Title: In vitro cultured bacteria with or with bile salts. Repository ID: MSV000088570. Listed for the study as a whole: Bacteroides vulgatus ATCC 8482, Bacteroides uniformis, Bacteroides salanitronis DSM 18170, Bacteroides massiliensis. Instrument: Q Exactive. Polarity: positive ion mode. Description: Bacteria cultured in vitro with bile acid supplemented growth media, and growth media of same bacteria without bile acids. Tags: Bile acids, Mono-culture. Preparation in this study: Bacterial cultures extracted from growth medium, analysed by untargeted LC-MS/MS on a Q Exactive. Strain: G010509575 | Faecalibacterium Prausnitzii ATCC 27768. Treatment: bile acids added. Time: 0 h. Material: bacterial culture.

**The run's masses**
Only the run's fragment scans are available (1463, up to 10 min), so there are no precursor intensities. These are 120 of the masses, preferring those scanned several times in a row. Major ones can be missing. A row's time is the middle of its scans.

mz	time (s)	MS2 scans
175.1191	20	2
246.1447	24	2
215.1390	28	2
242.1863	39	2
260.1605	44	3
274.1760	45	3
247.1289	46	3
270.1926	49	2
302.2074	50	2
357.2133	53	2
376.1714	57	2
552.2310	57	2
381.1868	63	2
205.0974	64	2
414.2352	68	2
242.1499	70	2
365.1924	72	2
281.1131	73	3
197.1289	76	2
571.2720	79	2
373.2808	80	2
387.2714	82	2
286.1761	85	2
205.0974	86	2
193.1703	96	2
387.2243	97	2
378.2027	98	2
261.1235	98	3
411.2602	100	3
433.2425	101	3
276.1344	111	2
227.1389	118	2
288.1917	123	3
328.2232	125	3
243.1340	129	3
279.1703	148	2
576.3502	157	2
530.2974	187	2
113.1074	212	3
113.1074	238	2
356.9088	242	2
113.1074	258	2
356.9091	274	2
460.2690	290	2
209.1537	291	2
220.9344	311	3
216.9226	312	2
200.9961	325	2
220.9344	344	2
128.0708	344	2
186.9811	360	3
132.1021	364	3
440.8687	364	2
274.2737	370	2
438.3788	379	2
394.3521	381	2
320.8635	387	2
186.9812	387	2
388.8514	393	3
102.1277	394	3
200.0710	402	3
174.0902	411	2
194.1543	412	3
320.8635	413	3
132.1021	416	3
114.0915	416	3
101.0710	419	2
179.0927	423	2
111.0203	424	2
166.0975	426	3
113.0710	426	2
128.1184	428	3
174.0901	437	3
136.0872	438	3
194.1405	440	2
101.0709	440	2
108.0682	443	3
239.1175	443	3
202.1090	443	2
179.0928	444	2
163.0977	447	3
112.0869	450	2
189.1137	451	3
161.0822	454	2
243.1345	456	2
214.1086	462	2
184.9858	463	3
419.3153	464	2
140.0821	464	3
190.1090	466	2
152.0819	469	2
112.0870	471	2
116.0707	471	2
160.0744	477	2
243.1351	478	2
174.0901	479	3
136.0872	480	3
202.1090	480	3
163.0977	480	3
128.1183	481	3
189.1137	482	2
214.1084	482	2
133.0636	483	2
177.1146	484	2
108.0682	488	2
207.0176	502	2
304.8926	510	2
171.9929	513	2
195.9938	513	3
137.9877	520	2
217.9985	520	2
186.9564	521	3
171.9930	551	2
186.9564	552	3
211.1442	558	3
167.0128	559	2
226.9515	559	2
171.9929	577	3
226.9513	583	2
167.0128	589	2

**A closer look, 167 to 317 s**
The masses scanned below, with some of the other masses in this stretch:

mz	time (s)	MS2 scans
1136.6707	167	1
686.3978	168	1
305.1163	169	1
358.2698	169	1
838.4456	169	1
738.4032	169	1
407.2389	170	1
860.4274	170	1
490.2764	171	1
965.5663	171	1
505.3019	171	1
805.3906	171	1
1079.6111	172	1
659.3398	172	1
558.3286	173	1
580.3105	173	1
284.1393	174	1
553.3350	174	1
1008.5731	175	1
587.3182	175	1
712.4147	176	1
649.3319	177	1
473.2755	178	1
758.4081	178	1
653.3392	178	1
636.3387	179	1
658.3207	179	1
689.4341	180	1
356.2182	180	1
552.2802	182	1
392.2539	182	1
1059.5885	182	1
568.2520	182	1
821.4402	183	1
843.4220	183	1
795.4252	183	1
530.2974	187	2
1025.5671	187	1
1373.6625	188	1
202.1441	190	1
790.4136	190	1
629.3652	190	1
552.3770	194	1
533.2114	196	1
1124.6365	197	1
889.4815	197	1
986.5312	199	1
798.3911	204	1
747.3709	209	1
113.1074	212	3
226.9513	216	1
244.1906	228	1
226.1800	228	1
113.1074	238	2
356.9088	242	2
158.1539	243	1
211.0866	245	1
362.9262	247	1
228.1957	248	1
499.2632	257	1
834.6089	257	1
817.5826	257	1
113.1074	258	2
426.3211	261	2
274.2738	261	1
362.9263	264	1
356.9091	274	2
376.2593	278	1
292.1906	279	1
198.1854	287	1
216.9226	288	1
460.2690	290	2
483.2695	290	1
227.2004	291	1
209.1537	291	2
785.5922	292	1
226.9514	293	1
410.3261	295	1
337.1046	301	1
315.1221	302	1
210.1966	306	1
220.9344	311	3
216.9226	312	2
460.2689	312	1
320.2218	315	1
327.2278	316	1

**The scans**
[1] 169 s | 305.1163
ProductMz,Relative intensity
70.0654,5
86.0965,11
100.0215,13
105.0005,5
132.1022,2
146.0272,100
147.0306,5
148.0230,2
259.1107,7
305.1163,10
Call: C12H21N2O5S+; most likely C12H20N2O5S as [M+H]+. No structure assigned. Confidence 0.98.
Annotated peaks:
  305.1163 precursor
  259.1107 C11H19N2O3S+ (loss of CH2O2)
  146.0272 C5H8NO2S+ (loss of C7H13NO3)
  105.0005 C3H5O2S+
  100.0215 C4H6NS+
  86.0965 C5H12N+
  70.0654 C4H8N+

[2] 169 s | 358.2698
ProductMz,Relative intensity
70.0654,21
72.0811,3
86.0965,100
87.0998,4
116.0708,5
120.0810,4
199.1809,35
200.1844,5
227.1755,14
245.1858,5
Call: C18H36N3O4+; most likely C18H35N3O4 as [M+H]+. No structure assigned. Confidence 0.97.
Possible structures for C18H35N3O4 [M+H]+ (probability):
  Leu-leu-leu, CC(C)CC(N)C(=O)NC(CC(C)C)C(=O)NC(CC(C)C)C(=O)O: 15%
  Ile-Ile-Ile, CCC(C)C(N)C(=O)NC(C(=O)NC(C(=O)O)C(C)CC)C(C)CC: 4%
  not listed: 81%
Annotated peaks:
  245.1858 C12H25N2O3+ (loss of C6H11NO)
  227.1755 C12H23N2O2+ (loss of C6H13NO2)
  199.1809 C11H23N2O+ (loss of C7H13NO3)
  116.0708 C5H10NO2+
  86.0965 C5H12N+
  70.0654 C4H8N+

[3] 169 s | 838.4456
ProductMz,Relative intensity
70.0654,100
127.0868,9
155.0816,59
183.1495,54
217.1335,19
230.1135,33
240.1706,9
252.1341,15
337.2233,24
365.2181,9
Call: [M+H]+ of C41H59N9O10; a weak lead is CCC(C)C(NC(=O)C1CCCN1C(=O)CNC(=O)C1CCCN1C(=O)C(Cc1ccccc1)NC(=O)C1CCCN1)C(=O)N1CCCC1C(=O)NC(CC(N)=O)C(=O)O or something close to it. Confidence 0.51. Class: Peptidomimetics.
Possible structures for C41H59N9O10 [M+H]+ (probability):
  CCC(C)C(NC(=O)C1CCCN1C(=O)CNC(=O)C1CCCN1C(=O)C(Cc1ccccc1)NC(=O)C1CCCN1)C(=O)N1CCCC1C(=O)NC(CC(N)=O)C(=O)O: 42%
  CC(C)CC(NC(=O)C1CCCN1C(=O)CNC(=O)C1CCCN1C(=O)C(Cc1ccccc1)NC(=O)C1CCCN1)C(=O)N1CCCC1C(=O)NC(CC(N)=O)C(=O)O (in silico): 3%
  not listed: 55%
Annotated peaks:
  252.1341 C12H18N3O3+
  240.1706 C12H22N3O2+
  230.1135 C9H16N3O4+
  217.1335 C13H17N2O+
  183.1495 C10H19N2O+
  155.0816 C7H11N2O2+
  127.0868 C6H11N2O+
  70.0654 C4H8N+

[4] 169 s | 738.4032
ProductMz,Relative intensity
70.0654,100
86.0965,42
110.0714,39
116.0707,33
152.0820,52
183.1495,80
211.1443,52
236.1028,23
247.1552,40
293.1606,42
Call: Best ion formula, uncertain: C34H56N7O11+. Confidence 0.76.
Annotated peaks:
  236.1028 C11H14N3O3+
  211.1443 C11H19N2O2+
  183.1495 C10H19N2O+
  152.0820 C7H10N3O+
  116.0707 C5H10NO2+
  110.0714 C5H8N3+
  86.0965 C5H12N+
  70.0654 C4H8N+

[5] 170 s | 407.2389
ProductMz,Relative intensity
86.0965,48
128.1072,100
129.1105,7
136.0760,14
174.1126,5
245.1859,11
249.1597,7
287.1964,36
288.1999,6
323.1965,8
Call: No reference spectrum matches. Candidate ion formulas, none certain: C18H35N2O8+, score 0.54. Assuming C18H35N2O8+: assigned ions: 323.1965 C17H27N2O4+, 287.1964 C14H27N2O4+, 245.1859 C12H25N2O3+, 174.1126 C8H16NO3+, 136.0760 C8H10NO+, 128.1072 C7H14NO+, 86.0965 C5H12N+. Losses from the precursor: C6H10O5 to 245.1859.

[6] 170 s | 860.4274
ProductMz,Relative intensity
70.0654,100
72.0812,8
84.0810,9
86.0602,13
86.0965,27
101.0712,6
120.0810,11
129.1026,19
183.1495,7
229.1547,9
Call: Elutes with scan 3, and together they fit one molecule, C41H59N9O10, as [M+H]+ there and [M+Na]+ here. The ion is then C41H59N9NaO10+.
Annotated peaks:
  229.1547 C11H21N2O3+
  183.1495 C10H19N2O+
  129.1026 C6H13N2O+
  120.0810 C8H10N+
  101.0712 C4H9N2O+
  86.0965 C5H12N+
  86.0602 C4H8NO+
  84.0810 C5H10N+
  72.0812 C4H10N+
  70.0654 C4H8N+

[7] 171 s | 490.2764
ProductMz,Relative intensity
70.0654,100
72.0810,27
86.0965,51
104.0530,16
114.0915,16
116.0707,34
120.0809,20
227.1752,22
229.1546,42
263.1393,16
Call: C22H40N3O9+; most likely C22H39N3O9 as [M+H]+. No structure assigned. This scan alone may not settle the call. Confidence 0.85.
Annotated peaks:
  263.1393 C14H19N2O3+
  229.1546 C11H21N2O3+
  227.1752 C12H23N2O2+
  120.0809 C8H10N+
  116.0707 C5H10NO2+
  114.0915 C6H12NO+
  86.0965 C5H12N+
  72.0810 C4H10N+
  70.0654 C4H8N+

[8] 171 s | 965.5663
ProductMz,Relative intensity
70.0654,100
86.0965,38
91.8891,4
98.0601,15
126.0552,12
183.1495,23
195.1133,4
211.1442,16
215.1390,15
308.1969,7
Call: Best ion formula, uncertain: C45H77N10O13+. Confidence 0.61.
Possible structures for C45H76N10O13 [M+H]+ (probability):
  CCC(C)C(N)C(=O)N1CCCC1C(=O)N1CCCC1C(=O)NC(CC(C)C)C(=O)NC(C(=O)NC(CCC(N)=O)C(=O)NC(C(=O)N1CCCC1C(=O)NC(C(=O)O)C(C)C)C(C)O)C(C)O: 12%
  not listed: 88%
Annotated peaks:
  308.1969 C16H26N3O3+
  215.1390 C10H19N2O3+
  211.1442 C11H19N2O2+
  183.1495 C10H19N2O+
  126.0552 C6H8NO2+
  98.0601 C5H8NO+
  86.0965 C5H12N+
  70.0654 C4H8N+

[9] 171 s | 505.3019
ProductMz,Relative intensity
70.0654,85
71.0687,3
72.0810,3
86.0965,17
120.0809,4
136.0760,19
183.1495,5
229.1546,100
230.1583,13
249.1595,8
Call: [M+H]+ of C26H40N4O6; a weak lead is CCC(C)C(NC(=O)C1CCCN1C(=O)C(NC(=O)C(N)Cc1ccc(O)cc1)C(C)CC)C(=O)O or something close to it. Confidence 0.53.
Annotated peaks:
  249.1595 C14H21N2O2+
  229.1546 C11H21N2O3+
  183.1495 C10H19N2O+
  136.0760 C8H10NO+
  86.0965 C5H12N+
  70.0654 C4H8N+

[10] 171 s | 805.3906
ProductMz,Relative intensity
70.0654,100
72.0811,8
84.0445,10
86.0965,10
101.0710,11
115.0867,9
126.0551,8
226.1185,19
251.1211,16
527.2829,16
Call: C37H57N8O10S+; most likely C37H56N8O10S as [M+H]+. No structure assigned. Confidence 0.94. Class: Polypeptides.
Possible structures for C37H56N8O10S [M+H]+ (probability):
  CSCCC(N)C(=O)NC(Cc1ccccc1)C(=O)N1CCCC1C(=O)N1CCCC1C(=O)NC(CCC(N)=O)C(=O)NC(CO)C(=O)NC(C(=O)O)C(C)C (in silico): 19%
  not listed: 81%
Annotated peaks:
  226.1185 C10H16N3O3+
  126.0551 C6H8NO2+
  115.0867 C5H11N2O+
  101.0710 C4H9N2O+
  86.0965 C5H12N+
  84.0445 C4H6NO+
  72.0811 C4H10N+
  70.0654 C4H8N+

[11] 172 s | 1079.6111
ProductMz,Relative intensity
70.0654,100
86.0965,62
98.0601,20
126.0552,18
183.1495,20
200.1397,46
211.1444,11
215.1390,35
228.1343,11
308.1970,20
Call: [M+H]+ of C49H82N12O15; a weak lead is CCC(C)C(NC(=O)C(N)CC(N)=O)C(=O)N1CCCC1C(=O)N1CCCC1C(=O)NC(CC(C)C)C(=O)NC(C(=O)NC(CCC(N)=O)C(=O)NC(C(=O)N1CCCC1C(=O)NC(C(=O)O)C(C)C)C(C)O)C(C)O or something close to it. Confidence 0.52.
Possible structures for C49H82N12O15 [M+H]+ (probability):
  CCC(C)C(NC(=O)C(N)CC(N)=O)C(=O)N1CCCC1C(=O)N1CCCC1C(=O)NC(CC(C)C)C(=O)NC(C(=O)NC(CCC(N)=O)C(=O)NC(C(=O)N1CCCC1C(=O)NC(C(=O)O)C(C)C)C(C)O)C(C)O: 25%
  not listed: 75%
Annotated peaks:
  308.1970 C16H26N3O3+
  228.1343 C10H18N3O3+
  215.1390 C10H19N2O3+
  211.1444 C11H19N2O2+
  200.1397 C9H18N3O2+
  183.1495 C10H19N2O+
  126.0552 C6H8NO2+
  98.0601 C5H8NO+
  86.0965 C5H12N+
  70.0654 C4H8N+

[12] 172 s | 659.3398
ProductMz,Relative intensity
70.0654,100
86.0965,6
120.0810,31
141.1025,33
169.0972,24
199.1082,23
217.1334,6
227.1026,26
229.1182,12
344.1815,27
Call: Composition C32H47N6O9+; not identified further. Confidence 1.00.
Annotated peaks:
  344.1815 C15H26N3O6+
  229.1182 C10H17N2O4+
  227.1026 C10H15N2O4+
  217.1334 C13H17N2O+
  199.1082 C9H15N2O3+
  169.0972 C8H13N2O2+
  141.1025 C7H13N2O+
  120.0810 C8H10N+
  86.0965 C5H12N+
  70.0654 C4H8N+

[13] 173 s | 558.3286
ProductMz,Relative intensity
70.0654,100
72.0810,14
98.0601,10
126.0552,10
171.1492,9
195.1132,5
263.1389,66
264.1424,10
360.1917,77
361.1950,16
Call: [M+H]+ of C29H43N5O6; probably CC(C)C(N)C(=O)NC(C(=O)N1CCCC1C(=O)N1CCCC1C(=O)NC(Cc1ccccc1)C(=O)O)C(C)C or a near isomer. Confidence 0.79.
Annotated peaks:
  360.1917 C19H26N3O4+ (loss of C10H18N2O2)
  263.1389 C14H19N2O3+
  195.1132 C10H15N2O2+
  171.1492 C9H19N2O+
  126.0552 C6H8NO2+
  98.0601 C5H8NO+
  72.0810 C4H10N+
  70.0654 C4H8N+

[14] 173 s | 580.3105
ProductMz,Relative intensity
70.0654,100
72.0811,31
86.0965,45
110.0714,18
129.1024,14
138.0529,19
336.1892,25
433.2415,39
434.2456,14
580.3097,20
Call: Comes out with scan 13, and the two masses fit one molecule, C29H43N5O6, as [M+H]+ there and [M+Na]+ here. [M+Na]+ of C29H43N5O6; probably CC(C)C(N)C(=O)NC(C(=O)N1CCCC1C(=O)N1CCCC1C(=O)NC(Cc1ccccc1)C(=O)O)C(C)C or a near isomer. This ion alone may not settle the call. Confidence 0.74.
Annotated peaks:
  580.3097 precursor
  433.2415 C20H34N4NaO5+ (loss of C9H9NO)
  138.0529 C5H9NNaO2+
  129.1024 C6H13N2O+
  110.0714 C5H8N3+
  86.0965 C5H12N+
  72.0811 C4H10N+
  70.0654 C4H8N+

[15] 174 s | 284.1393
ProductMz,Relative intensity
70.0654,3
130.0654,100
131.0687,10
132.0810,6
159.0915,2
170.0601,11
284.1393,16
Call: cyclo(L-Trp-L-Pro), C16H17N3O2, [M+H]+, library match (level 2). SMILES O=C1NC(Cc2c[nH]c3ccccc23)C(=O)N2CCCC12.
Annotated peaks:
  284.1393 precursor
  170.0601 C11H8NO+ (loss of C5H10N2O)
  159.0915 C10H11N2+ tryptophan immonium
  132.0810 C9H10N+ (*Cc1c[nH]c2ccccc12)
  130.0654 C9H8N+ indolylmethyl (quinolinium)

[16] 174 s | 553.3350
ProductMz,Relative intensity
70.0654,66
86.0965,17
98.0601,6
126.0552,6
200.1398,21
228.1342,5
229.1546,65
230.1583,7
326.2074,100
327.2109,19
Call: [M+H]+ of C26H44N6O7; a weak lead is CCC(C)C(NC(=O)C(N)CC(N)=O)C(=O)N1CCCC1C(=O)N1CCCC1C(=O)NC(CC(C)C)C(=O)O or something close to it. Confidence 0.53. Class: Polypeptides.
Annotated peaks:
  326.2074 C16H28N3O4+
  229.1546 C11H21N2O3+
  228.1342 C10H18N3O3+
  200.1398 C9H18N3O2+
  126.0552 C6H8NO2+
  98.0601 C5H8NO+
  86.0965 C5H12N+
  70.0654 C4H8N+

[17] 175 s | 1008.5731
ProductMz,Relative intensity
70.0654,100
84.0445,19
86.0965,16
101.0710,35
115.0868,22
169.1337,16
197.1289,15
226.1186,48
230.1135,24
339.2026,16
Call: Best ion formula, uncertain: C46H78N11O14+. Confidence 0.89.
Annotated peaks:
  230.1135 C9H16N3O4+
  226.1186 C10H16N3O3+
  197.1289 C10H17N2O2+
  169.1337 C9H17N2O+
  115.0868 C5H11N2O+
  101.0710 C4H9N2O+
  86.0965 C5H12N+
  84.0445 C4H6NO+
  70.0654 C4H8N+

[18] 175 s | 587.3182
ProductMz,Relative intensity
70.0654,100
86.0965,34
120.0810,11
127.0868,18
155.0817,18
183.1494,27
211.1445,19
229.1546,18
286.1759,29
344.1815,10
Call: C29H43N6O7+; most likely C29H42N6O7 as [M+H]+. No structure assigned. Confidence 0.95.
Possible structures for C29H42N6O7 [M+H]+ (probability):
  CC(C)CC(NC(=O)C1CCCN1C(=O)C(Cc1ccccc1)NC(=O)C1CCCN1C(=O)CN)C(=O)NCC(=O)O (in silico): 18%
  not listed: 82%
Annotated peaks:
  344.1815 C15H26N3O6+
  286.1759 C13H24N3O4+
  229.1546 C11H21N2O3+
  211.1445 C11H19N2O2+
  183.1494 C10H19N2O+
  155.0817 C7H11N2O2+
  127.0868 C6H11N2O+
  120.0810 C8H10N+
  86.0965 C5H12N+
  70.0654 C4H8N+

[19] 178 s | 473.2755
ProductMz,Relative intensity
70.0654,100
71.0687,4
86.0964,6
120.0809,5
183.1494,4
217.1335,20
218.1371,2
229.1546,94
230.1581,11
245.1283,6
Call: Composition C25H37N4O5+; not identified further. Confidence 0.94. Class: Polypeptides.
Annotated peaks:
  245.1283 C14H17N2O2+
  229.1546 C11H21N2O3+
  217.1335 C13H17N2O+
  183.1494 C10H19N2O+
  120.0809 C8H10N+
  86.0964 C5H12N+
  70.0654 C4H8N+

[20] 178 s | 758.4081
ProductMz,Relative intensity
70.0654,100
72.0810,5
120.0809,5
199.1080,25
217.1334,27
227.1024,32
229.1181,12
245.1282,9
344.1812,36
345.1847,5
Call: Composition C37H56N7O10+; not identified further. Confidence 0.99. Class: Carboxylic acids and derivatives.
Annotated peaks:
  344.1812 C15H26N3O6+
  245.1282 C14H17N2O2+
  229.1181 C10H17N2O4+
  227.1024 C10H15N2O4+
  217.1334 C13H17N2O+
  199.1080 C9H15N2O3+
  120.0809 C8H10N+
  72.0810 C4H10N+
  70.0654 C4H8N+

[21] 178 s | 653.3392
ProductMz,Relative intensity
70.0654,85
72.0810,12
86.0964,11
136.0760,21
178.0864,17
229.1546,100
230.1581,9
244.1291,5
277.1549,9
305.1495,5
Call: C31H49N4O11+; most likely C31H48N4O11 as [M+H]+. No structure assigned. Confidence 0.97. Class: Carboxylic acids and derivatives.
Possible structures for C31H48N4O11 [M+H]+ (probability):
  CC(C)CC(NC(=O)C1CCCN1C(=O)C(NC(=O)C(Cc1ccc(O)cc1)NCC(=O)C(O)C(O)C(O)CO)C(C)C)C(=O)O (in silico): 13%
  CCC(C)C(NC(=O)C1CCCN1C(=O)C(NC(=O)C(Cc1ccc(O)cc1)NCC(=O)C(O)C(O)C(O)CO)C(C)C)C(=O)O (in silico): 7%
  not listed: 80%
Annotated peaks:
  305.1495 C16H21N2O4+
  277.1549 C15H21N2O3+
  244.1291 C10H18N3O4+
  229.1546 C11H21N2O3+
  178.0864 C10H12NO2+
  136.0760 C8H10NO+
  86.0964 C5H12N+
  72.0810 C4H10N+
  70.0654 C4H8N+

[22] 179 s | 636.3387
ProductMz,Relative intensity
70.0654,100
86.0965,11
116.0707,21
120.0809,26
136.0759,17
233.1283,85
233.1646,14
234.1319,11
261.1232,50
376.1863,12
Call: C34H46N5O7+; most likely C34H45N5O7 as [M+H]+. No structure assigned. Confidence 1.00.
Possible structures for C34H45N5O7 [M+H]+ (probability):
  CCC(C)C(NC(=O)C(N)Cc1ccccc1)C(=O)N1CCCC1C(=O)NC(Cc1ccc(O)cc1)C(=O)N1CCCC1C(=O)O (in silico): 7%
  CC(C)CC(NC(=O)C(N)Cc1ccccc1)C(=O)N1CCCC1C(=O)NC(Cc1ccc(O)cc1)C(=O)N1CCCC1C(=O)O (in silico): 3%
  not listed: 90%
Annotated peaks:
  376.1863 C19H26N3O5+
  261.1232 C14H17N2O3+
  233.1646 C14H21N2O+
  233.1283 C13H17N2O2+
  136.0759 C8H10NO+
  120.0809 C8H10N+
  116.0707 C5H10NO2+
  86.0965 C5H12N+
  70.0654 C4H8N+

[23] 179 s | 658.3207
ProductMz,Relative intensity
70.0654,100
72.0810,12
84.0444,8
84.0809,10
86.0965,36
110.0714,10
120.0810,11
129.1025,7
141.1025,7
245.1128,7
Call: Comes out with scan 22, and the two masses fit one molecule, C34H45N5O7, as [M+H]+ there and [M+Na]+ here. The ion is then C34H45N5NaO7+.
Annotated peaks:
  245.1128 C10H17N2O5+
  141.1025 C7H13N2O+
  129.1025 C6H13N2O+
  120.0810 C8H10N+
  110.0714 C5H8N3+
  86.0965 C5H12N+
  84.0809 C5H10N+
  84.0444 C4H6NO+
  72.0810 C4H10N+
  70.0654 C4H8N+

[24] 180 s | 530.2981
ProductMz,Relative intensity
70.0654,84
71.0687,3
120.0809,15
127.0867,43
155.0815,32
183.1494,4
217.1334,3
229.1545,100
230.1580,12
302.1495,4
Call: C27H40N5O6+; most likely C27H39N5O6 as [M+H]+. No structure assigned. Confidence 1.00. Class: Polypeptides.
Possible structures for C27H39N5O6 [M+H]+ (probability):
  CCC(C)C(NC(=O)C1CCCN1C(=O)C(Cc1ccccc1)NC(=O)C1CCCN1C(=O)CN)C(=O)O: 49%
  CC(C)CC(NC(=O)C1CCCN1C(=O)C(Cc1ccccc1)NC(=O)C1CCCN1C(=O)CN)C(=O)O: 21%
  not listed: 30%
Annotated peaks:
  229.1545 C11H21N2O3+
  155.0815 C7H11N2O2+
  127.0867 C6H11N2O+
  120.0809 C8H10N+
  70.0654 C4H8N+

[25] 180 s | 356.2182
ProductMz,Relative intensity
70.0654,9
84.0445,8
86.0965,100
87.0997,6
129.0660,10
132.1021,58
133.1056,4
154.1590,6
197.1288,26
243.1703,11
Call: Composition C17H30N3O5+; not identified further. Confidence 1.00.
Annotated peaks:
  243.1703 C12H23N2O3+ (loss of C5H7NO2)
  197.1288 C10H17N2O2+ (loss of C7H13NO3)
  154.1590 C10H20N+
  132.1021 C6H14NO2+
  129.0660 C5H9N2O2+
  86.0965 C5H12N+
  84.0445 C4H6NO+
  70.0654 C4H8N+

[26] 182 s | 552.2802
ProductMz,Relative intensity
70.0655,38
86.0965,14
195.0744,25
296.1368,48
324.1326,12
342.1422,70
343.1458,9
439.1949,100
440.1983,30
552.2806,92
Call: C27H39N5NaO6+; most likely C27H39N5O6 as [M+Na]+. No structure assigned. Confidence 0.93.
Possible structures for C27H39N5O6 [M+Na]+ (probability):
  CCC(C)C(NC(=O)C1CCCN1C(=O)C(Cc1ccccc1)NC(=O)CNC(=O)C1CCCN1)C(=O)O (in silico): 7%
  CCC(C)C(NC(=O)C1CCCN1C(=O)C(Cc1ccccc1)NC(=O)C1CCCN1C(=O)CN)C(=O)O: 4%
  CC(C)CC(NC(=O)C1CCCN1C(=O)C(Cc1ccccc1)NC(=O)CNC(=O)C1CCCN1)C(=O)O (in silico): 3%
  not listed: 86%
Annotated peaks:
  552.2806 precursor
  439.1949 C21H28N4NaO5+ (loss of C6H11NO)
  324.1326 C16H19N3NaO3+
  296.1368 C15H19N3NaO2+
  195.0744 C7H12N2NaO3+
  86.0965 C5H12N+
  70.0655 C4H8N+

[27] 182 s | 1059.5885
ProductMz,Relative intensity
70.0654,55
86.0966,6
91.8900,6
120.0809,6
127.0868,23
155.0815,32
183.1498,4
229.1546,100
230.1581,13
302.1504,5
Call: Appears at about the same time as scan 24, and together they fit one molecule, C27H39N5O6, as [M+H]+ there and [2M+H]+ here. The ion is then C54H79N10O12+.
Annotated peaks:
  302.1504 C16H20N3O3+
  229.1546 C11H21N2O3+
  183.1498 C10H19N2O+
  155.0815 C7H11N2O2+
  127.0868 C6H11N2O+
  120.0809 C8H10N+
  86.0966 C5H12N+
  70.0654 C4H8N+

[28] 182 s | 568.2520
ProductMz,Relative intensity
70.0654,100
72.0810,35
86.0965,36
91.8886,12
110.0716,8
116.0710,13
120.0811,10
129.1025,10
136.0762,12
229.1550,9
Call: Comes out with scan 24, and together they fit one molecule, C27H39N5O6, as [M+H]+ there and [M+K]+ here. Without that clue: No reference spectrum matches. No formula scored well. Low-mass fragments fit 136.0762 C8H10NO+, 129.1025 C6H13N2O+, 120.0811 C8H10N+, 116.0710 C5H10NO2+, 110.0716 C5H8N3+, 86.0965 C5H12N+, 72.0810 C4H10N+, 70.0654 C4H8N+. Often a marker: 86.0965 (leucine or isoleucine immonium), 70.0654 (proline immonium); isomers are possible.

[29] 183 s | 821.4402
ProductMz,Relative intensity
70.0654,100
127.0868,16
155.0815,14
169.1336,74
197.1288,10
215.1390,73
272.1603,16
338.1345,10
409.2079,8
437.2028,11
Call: C38H61N8O12+; most likely C38H60N8O12 as [M+H]+. No structure assigned. Confidence 0.97.
Possible structures for C38H60N8O12 [M+H]+ (probability):
  CC(C)CC(NC(=O)C(NC(=O)C1CCCN1C(=O)C(CCC(=O)O)NC(=O)C1CCC(=O)N1)C(C)C)C(=O)NCC(=O)N1CCCC1C(=O)NC(C(=O)O)C(C)C (in silico): 19%
  not listed: 81%
Annotated peaks:
  338.1345 C15H20N3O6+
  272.1603 C12H22N3O4+
  215.1390 C10H19N2O3+
  197.1288 C10H17N2O2+
  169.1336 C9H17N2O+
  155.0815 C7H11N2O2+
  127.0868 C6H11N2O+
  70.0654 C4H8N+

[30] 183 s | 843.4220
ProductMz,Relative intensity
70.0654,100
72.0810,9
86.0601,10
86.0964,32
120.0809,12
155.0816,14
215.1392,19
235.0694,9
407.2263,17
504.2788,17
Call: Comes out with scan 29, and together they fit one molecule, C38H60N8O12, as [M+H]+ there and [M+Na]+ here. The ion is then C38H60N8NaO12+.
Annotated peaks:
  215.1392 C10H19N2O3+
  155.0816 C7H11N2O2+
  120.0809 C8H10N+
  86.0964 C5H12N+
  86.0601 C4H8NO+
  72.0810 C4H10N+
  70.0654 C4H8N+

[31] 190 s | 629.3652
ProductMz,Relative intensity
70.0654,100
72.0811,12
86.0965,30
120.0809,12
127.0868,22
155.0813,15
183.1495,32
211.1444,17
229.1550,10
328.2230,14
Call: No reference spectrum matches. Candidate ion formulas, none certain: C31H53N2O11+, score 0.16; C32H49N6O7+, score 0.13. Low-mass fragments fit 155.0813 C7H11N2O2+, 127.0868 C6H11N2O+, 120.0809 C8H10N+, 86.0965 C5H12N+, 72.0811 C4H10N+, 70.0654 C4H8N+. Often a marker: 86.0965 (leucine or isoleucine immonium), 70.0654 (proline immonium); isomers are possible.

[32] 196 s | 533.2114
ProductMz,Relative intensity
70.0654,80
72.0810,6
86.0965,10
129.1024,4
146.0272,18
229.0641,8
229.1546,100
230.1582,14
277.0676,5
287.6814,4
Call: Best ion formula, uncertain: C22H37N4O7S2+. Confidence 0.80.
Annotated peaks:
  229.1546 C11H21N2O3+
  146.0272 C5H8NO2S+
  129.1024 C6H13N2O+
  86.0965 C5H12N+
  72.0810 C4H10N+
  70.0654 C4H8N+

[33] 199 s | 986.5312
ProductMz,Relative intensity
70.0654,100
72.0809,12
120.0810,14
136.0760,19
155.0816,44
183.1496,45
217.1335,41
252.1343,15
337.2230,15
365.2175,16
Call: [M+H]+ of C51H71N9O11; a weak lead is CCC(C)C(NC(=O)C1CCCN1C(=O)CNC(=O)C1CCCN1C(=O)C(Cc1ccccc1)NC(=O)C1CCCN1C(=O)C(Cc1ccc(O)cc1)NC(=O)C(N)C(C)C)C(=O)N1CCCC1C(=O)O or something close to it. Confidence 0.51.
Possible structures for C51H71N9O11 [M+H]+ (probability):
  CCC(C)C(NC(=O)C1CCCN1C(=O)CNC(=O)C1CCCN1C(=O)C(Cc1ccccc1)NC(=O)C1CCCN1C(=O)C(Cc1ccc(O)cc1)NC(=O)C(N)C(C)C)C(=O)N1CCCC1C(=O)O: 35%
  not listed: 65%
Annotated peaks:
  252.1343 C12H18N3O3+
  217.1335 C13H17N2O+
  183.1496 C10H19N2O+
  155.0816 C7H11N2O2+
  136.0760 C8H10NO+
  120.0810 C8H10N+
  72.0809 C4H10N+
  70.0654 C4H8N+

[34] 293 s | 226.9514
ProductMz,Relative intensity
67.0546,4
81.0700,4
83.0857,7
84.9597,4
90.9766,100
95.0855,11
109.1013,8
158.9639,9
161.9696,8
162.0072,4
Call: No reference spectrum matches. No formula scored well.

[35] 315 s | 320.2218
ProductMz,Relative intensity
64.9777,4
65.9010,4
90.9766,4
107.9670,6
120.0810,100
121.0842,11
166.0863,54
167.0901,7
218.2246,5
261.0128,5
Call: Best ion formula, uncertain: C19H30NO3+. The call may need more than this one scan. Confidence 0.64.
Annotated peaks:
  166.0863 C9H12NO2+ (loss of C10H18O)
  120.0810 C8H10N+

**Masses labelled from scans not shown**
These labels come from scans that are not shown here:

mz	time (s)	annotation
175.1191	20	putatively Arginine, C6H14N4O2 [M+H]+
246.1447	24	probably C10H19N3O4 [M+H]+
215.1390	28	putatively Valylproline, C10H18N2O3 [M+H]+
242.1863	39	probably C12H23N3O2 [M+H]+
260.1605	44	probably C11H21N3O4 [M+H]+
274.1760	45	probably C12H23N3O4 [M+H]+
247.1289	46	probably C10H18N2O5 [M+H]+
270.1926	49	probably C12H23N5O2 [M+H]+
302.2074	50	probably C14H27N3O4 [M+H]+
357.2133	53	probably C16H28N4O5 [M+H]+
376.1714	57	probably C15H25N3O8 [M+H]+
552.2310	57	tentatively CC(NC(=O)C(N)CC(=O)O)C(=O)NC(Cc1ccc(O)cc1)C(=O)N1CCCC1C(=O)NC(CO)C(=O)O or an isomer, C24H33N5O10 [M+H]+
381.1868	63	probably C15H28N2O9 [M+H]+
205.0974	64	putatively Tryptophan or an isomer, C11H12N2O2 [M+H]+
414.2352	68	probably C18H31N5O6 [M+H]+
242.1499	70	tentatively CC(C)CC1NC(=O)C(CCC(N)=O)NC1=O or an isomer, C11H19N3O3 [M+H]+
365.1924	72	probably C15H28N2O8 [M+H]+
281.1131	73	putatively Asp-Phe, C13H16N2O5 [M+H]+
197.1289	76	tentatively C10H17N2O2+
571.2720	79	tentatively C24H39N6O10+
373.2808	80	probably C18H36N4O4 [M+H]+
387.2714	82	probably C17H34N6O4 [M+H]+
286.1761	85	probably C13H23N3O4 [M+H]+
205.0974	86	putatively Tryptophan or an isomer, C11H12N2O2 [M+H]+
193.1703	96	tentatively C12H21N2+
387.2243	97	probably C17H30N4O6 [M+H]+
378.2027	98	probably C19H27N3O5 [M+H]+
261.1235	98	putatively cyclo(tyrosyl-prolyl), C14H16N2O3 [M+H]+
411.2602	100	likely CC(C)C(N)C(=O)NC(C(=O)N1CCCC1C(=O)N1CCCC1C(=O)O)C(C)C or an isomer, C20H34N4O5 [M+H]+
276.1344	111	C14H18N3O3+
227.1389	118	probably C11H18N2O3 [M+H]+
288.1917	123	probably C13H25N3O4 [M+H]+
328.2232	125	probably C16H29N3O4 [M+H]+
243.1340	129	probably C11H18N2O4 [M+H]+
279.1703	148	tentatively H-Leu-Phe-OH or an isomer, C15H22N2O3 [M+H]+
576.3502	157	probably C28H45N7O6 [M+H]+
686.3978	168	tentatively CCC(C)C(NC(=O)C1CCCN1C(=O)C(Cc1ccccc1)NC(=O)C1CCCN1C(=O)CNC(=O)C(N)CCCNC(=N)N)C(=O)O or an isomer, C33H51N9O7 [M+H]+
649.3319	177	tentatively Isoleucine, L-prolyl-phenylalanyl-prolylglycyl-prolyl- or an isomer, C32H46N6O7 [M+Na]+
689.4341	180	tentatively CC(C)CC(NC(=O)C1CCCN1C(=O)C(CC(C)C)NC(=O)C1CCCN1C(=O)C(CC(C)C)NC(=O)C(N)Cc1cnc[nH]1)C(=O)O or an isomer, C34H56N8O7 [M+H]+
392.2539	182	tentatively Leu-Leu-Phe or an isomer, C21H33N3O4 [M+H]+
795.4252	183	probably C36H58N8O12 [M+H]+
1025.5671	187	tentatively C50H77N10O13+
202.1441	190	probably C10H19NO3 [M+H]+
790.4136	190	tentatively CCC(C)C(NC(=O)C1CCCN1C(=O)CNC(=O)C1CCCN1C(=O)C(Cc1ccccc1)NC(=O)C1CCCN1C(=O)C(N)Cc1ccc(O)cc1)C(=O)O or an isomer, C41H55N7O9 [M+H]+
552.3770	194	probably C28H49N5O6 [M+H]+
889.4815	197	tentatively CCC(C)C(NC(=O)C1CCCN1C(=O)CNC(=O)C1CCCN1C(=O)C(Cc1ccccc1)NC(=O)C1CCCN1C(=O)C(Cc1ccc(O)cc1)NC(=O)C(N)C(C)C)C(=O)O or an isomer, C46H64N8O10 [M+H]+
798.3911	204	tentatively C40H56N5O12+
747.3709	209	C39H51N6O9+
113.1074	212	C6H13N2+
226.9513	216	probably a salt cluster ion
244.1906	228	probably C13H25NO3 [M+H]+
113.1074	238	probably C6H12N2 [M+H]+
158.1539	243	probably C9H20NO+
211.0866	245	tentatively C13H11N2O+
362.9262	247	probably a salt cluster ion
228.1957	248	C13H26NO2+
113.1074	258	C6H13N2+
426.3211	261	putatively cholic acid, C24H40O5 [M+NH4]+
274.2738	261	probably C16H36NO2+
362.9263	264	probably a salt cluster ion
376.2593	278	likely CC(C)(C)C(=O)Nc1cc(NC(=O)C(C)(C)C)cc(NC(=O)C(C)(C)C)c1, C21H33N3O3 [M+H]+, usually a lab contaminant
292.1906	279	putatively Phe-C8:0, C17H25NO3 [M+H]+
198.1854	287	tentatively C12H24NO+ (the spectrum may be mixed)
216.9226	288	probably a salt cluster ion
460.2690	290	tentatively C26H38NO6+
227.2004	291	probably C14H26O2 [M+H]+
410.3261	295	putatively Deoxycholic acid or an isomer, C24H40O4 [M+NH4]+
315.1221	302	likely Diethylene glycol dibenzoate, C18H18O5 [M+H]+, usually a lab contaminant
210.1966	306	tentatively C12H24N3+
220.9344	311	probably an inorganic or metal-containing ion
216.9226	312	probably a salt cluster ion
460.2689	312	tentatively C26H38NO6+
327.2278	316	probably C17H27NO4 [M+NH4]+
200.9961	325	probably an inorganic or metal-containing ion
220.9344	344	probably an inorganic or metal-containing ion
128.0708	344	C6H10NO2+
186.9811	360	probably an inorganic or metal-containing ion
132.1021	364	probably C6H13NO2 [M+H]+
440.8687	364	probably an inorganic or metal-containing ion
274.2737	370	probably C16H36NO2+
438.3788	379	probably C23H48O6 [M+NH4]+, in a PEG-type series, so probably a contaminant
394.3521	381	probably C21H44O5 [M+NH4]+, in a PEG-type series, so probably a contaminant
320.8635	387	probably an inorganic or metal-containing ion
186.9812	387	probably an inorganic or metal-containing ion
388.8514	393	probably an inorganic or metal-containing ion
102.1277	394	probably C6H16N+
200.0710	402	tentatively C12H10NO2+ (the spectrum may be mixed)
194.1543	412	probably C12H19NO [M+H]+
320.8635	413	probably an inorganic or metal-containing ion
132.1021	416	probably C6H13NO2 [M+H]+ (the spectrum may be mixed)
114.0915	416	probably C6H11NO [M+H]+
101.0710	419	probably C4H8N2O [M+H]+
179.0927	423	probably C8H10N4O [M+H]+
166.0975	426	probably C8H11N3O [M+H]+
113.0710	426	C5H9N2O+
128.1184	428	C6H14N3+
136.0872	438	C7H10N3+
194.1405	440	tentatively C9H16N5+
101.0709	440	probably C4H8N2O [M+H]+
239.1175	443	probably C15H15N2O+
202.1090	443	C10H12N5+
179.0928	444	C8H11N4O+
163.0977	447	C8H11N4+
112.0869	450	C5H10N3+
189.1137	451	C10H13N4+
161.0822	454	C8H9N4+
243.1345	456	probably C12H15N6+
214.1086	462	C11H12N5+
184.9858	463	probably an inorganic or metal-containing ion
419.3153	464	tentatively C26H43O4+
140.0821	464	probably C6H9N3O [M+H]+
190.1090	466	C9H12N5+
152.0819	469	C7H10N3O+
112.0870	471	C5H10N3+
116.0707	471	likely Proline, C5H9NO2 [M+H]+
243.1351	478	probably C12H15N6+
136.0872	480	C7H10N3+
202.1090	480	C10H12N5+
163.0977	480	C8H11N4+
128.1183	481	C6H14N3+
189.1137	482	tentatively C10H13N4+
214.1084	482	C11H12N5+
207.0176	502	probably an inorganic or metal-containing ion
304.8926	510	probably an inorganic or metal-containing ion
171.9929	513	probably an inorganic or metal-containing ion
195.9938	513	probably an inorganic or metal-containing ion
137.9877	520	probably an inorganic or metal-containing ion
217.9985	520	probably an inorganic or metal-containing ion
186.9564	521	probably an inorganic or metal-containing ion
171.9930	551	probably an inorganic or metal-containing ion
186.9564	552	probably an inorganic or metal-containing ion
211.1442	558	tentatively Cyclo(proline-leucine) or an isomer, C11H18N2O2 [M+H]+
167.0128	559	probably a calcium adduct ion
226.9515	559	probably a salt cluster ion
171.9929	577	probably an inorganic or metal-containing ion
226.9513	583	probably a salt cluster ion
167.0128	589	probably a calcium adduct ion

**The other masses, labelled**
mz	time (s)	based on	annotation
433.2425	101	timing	probably [M+Na]+ of the molecule that gives 411.2602 (C20H34N4O5)
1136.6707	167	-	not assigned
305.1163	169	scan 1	probably C12H20N2O5S [M+H]+
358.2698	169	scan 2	probably C18H35N3O4 [M+H]+
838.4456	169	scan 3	tentatively CCC(C)C(NC(=O)C1CCCN1C(=O)CNC(=O)C1CCCN1C(=O)C(Cc1ccccc1)NC(=O)C1CCCN1)C(=O)N1CCCC1C(=O)NC(CC(N)=O)C(=O)O or an isomer, C41H59N9O10 [M+H]+
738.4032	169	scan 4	tentatively C34H56N7O11+
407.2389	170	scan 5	not assigned
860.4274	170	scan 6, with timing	probably [M+Na]+ of the molecule that gives 838.4456 (C41H59N9O10)
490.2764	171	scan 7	probably C22H39N3O9 [M+H]+
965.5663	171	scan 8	tentatively C45H77N10O13+
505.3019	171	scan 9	tentatively CCC(C)C(NC(=O)C1CCCN1C(=O)C(NC(=O)C(N)Cc1ccc(O)cc1)C(C)CC)C(=O)O or an isomer, C26H40N4O6 [M+H]+
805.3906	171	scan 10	probably C37H56N8O10S [M+H]+
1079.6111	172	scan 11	tentatively CCC(C)C(NC(=O)C(N)CC(N)=O)C(=O)N1CCCC1C(=O)N1CCCC1C(=O)NC(CC(C)C)C(=O)NC(C(=O)NC(CCC(N)=O)C(=O)NC(C(=O)N1CCCC1C(=O)NC(C(=O)O)C(C)C)C(C)O)C(C)O or an isomer, C49H82N12O15 [M+H]+
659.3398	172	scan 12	C32H47N6O9+
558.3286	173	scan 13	likely CC(C)C(N)C(=O)NC(C(=O)N1CCCC1C(=O)N1CCCC1C(=O)NC(Cc1ccccc1)C(=O)O)C(C)C or an isomer, C29H43N5O6 [M+H]+
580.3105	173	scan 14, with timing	probably [M+Na]+ of the molecule that gives 558.3286 (C29H43N5O6)
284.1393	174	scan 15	putatively cyclo(L-Trp-L-Pro), C16H17N3O2 [M+H]+
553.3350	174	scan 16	tentatively CCC(C)C(NC(=O)C(N)CC(N)=O)C(=O)N1CCCC1C(=O)N1CCCC1C(=O)NC(CC(C)C)C(=O)O or an isomer, C26H44N6O7 [M+H]+
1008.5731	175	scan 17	tentatively C46H78N11O14+
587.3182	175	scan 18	probably C29H42N6O7 [M+H]+
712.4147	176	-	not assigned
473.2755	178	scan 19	C25H37N4O5+
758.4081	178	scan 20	C37H56N7O10+
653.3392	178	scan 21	probably C31H48N4O11 [M+H]+
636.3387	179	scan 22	probably C34H45N5O7 [M+H]+
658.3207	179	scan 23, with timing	probably [M+Na]+ of the molecule that gives 636.3387 (C34H45N5O7)
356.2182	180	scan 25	C17H30N3O5+
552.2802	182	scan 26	probably C27H39N5O6 [M+Na]+
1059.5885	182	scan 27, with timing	probably [2M+H]+ of the molecule that gives 530.2974 (C27H39N5O6)
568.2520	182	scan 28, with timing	probably [M+K]+ of the molecule that gives 530.2974 (C27H39N5O6)
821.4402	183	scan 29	probably C38H60N8O12 [M+H]+
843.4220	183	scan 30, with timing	probably [M+Na]+ of the molecule that gives 821.4402 (C38H60N8O12)
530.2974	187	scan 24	probably C27H39N5O6 [M+H]+
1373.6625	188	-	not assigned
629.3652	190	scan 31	not assigned
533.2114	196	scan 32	tentatively C22H37N4O7S2+
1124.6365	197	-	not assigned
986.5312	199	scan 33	tentatively CCC(C)C(NC(=O)C1CCCN1C(=O)CNC(=O)C1CCCN1C(=O)C(Cc1ccccc1)NC(=O)C1CCCN1C(=O)C(Cc1ccc(O)cc1)NC(=O)C(N)C(C)C)C(=O)N1CCCC1C(=O)O or an isomer, C51H71N9O11 [M+H]+
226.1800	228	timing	probably [M+H-H2O]+ of the molecule that gives 244.1906 (C13H25NO3)
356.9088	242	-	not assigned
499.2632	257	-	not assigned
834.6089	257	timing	probably [2M+NH4]+ of the molecule that gives 426.3211 (putatively cholic acid)
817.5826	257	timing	probably [2M+H]+ of the molecule that gives 426.3211 (putatively cholic acid)
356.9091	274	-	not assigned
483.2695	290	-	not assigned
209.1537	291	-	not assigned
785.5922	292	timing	probably [2M+H]+ of the molecule that gives 410.3261 (putatively Deoxycholic acid or an isomer)
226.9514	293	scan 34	not assigned
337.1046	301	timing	probably [M+Na]+ of the molecule that gives 315.1221 (likely Diethylene glycol dibenzoate), usually a lab contaminant
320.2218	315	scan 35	tentatively C19H30NO3+
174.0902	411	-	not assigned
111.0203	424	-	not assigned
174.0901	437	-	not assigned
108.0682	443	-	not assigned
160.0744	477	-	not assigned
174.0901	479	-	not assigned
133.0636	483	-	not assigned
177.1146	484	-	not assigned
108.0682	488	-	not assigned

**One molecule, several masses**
- At 100 s, 2 masses probably come from one molecule, likely CC(C)C(N)C(=O)NC(C(=O)N1CCCC1C(=O)N1CCCC1C(=O)O)C(C)C or an isomer (C20H34N4O5): 411.2602 [M+H]+ and 433.2425 [M+Na]+.
- At 169 s, 2 masses probably come from one molecule, tentatively CCC(C)C(NC(=O)C1CCCN1C(=O)CNC(=O)C1CCCN1C(=O)C(Cc1ccccc1)NC(=O)C1CCCN1)C(=O)N1CCCC1C(=O)NC(CC(N)=O)C(=O)O or an isomer (C41H59N9O10): 838.4456 [M+H]+ and 860.4274 [M+Na]+.
- At 173 s, 2 masses probably come from one molecule, likely CC(C)C(N)C(=O)NC(C(=O)N1CCCC1C(=O)N1CCCC1C(=O)NC(Cc1ccccc1)C(=O)O)C(C)C or an isomer (C29H43N5O6): 558.3286 [M+H]+ and 580.3105 [M+Na]+.
- At 179 s, 2 masses probably come from one molecule, C34H45N5O7: 636.3387 [M+H]+ and 658.3207 [M+Na]+.
- At 183 s, 2 masses probably come from one molecule, C38H60N8O12: 821.4402 [M+H]+ and 843.4220 [M+Na]+.
- At 187 s, 3 masses probably come from one molecule, C27H39N5O6: 530.2974 [M+H]+, 568.2520 [M+K]+ and 1059.5885 [2M+H]+.
- At 228 s, 2 masses probably come from one molecule, C13H25NO3: 244.1906 [M+H]+ and 226.1800 [M+H-H2O]+.
- At 261 s, 3 masses probably come from one molecule, putatively cholic acid (C24H40O5): 426.3211 [M+NH4]+, 817.5826 [2M+H]+ and 834.6089 [2M+NH4]+.
- At 295 s, 2 masses probably come from one molecule, putatively Deoxycholic acid or an isomer (C24H40O4): 410.3261 [M+NH4]+ and 785.5922 [2M+H]+.
- At 302 s, 2 masses probably come from one molecule, likely Diethylene glycol dibenzoate (C18H18O5), usually a lab contaminant: 315.1221 [M+H]+ and 337.1046 [M+Na]+.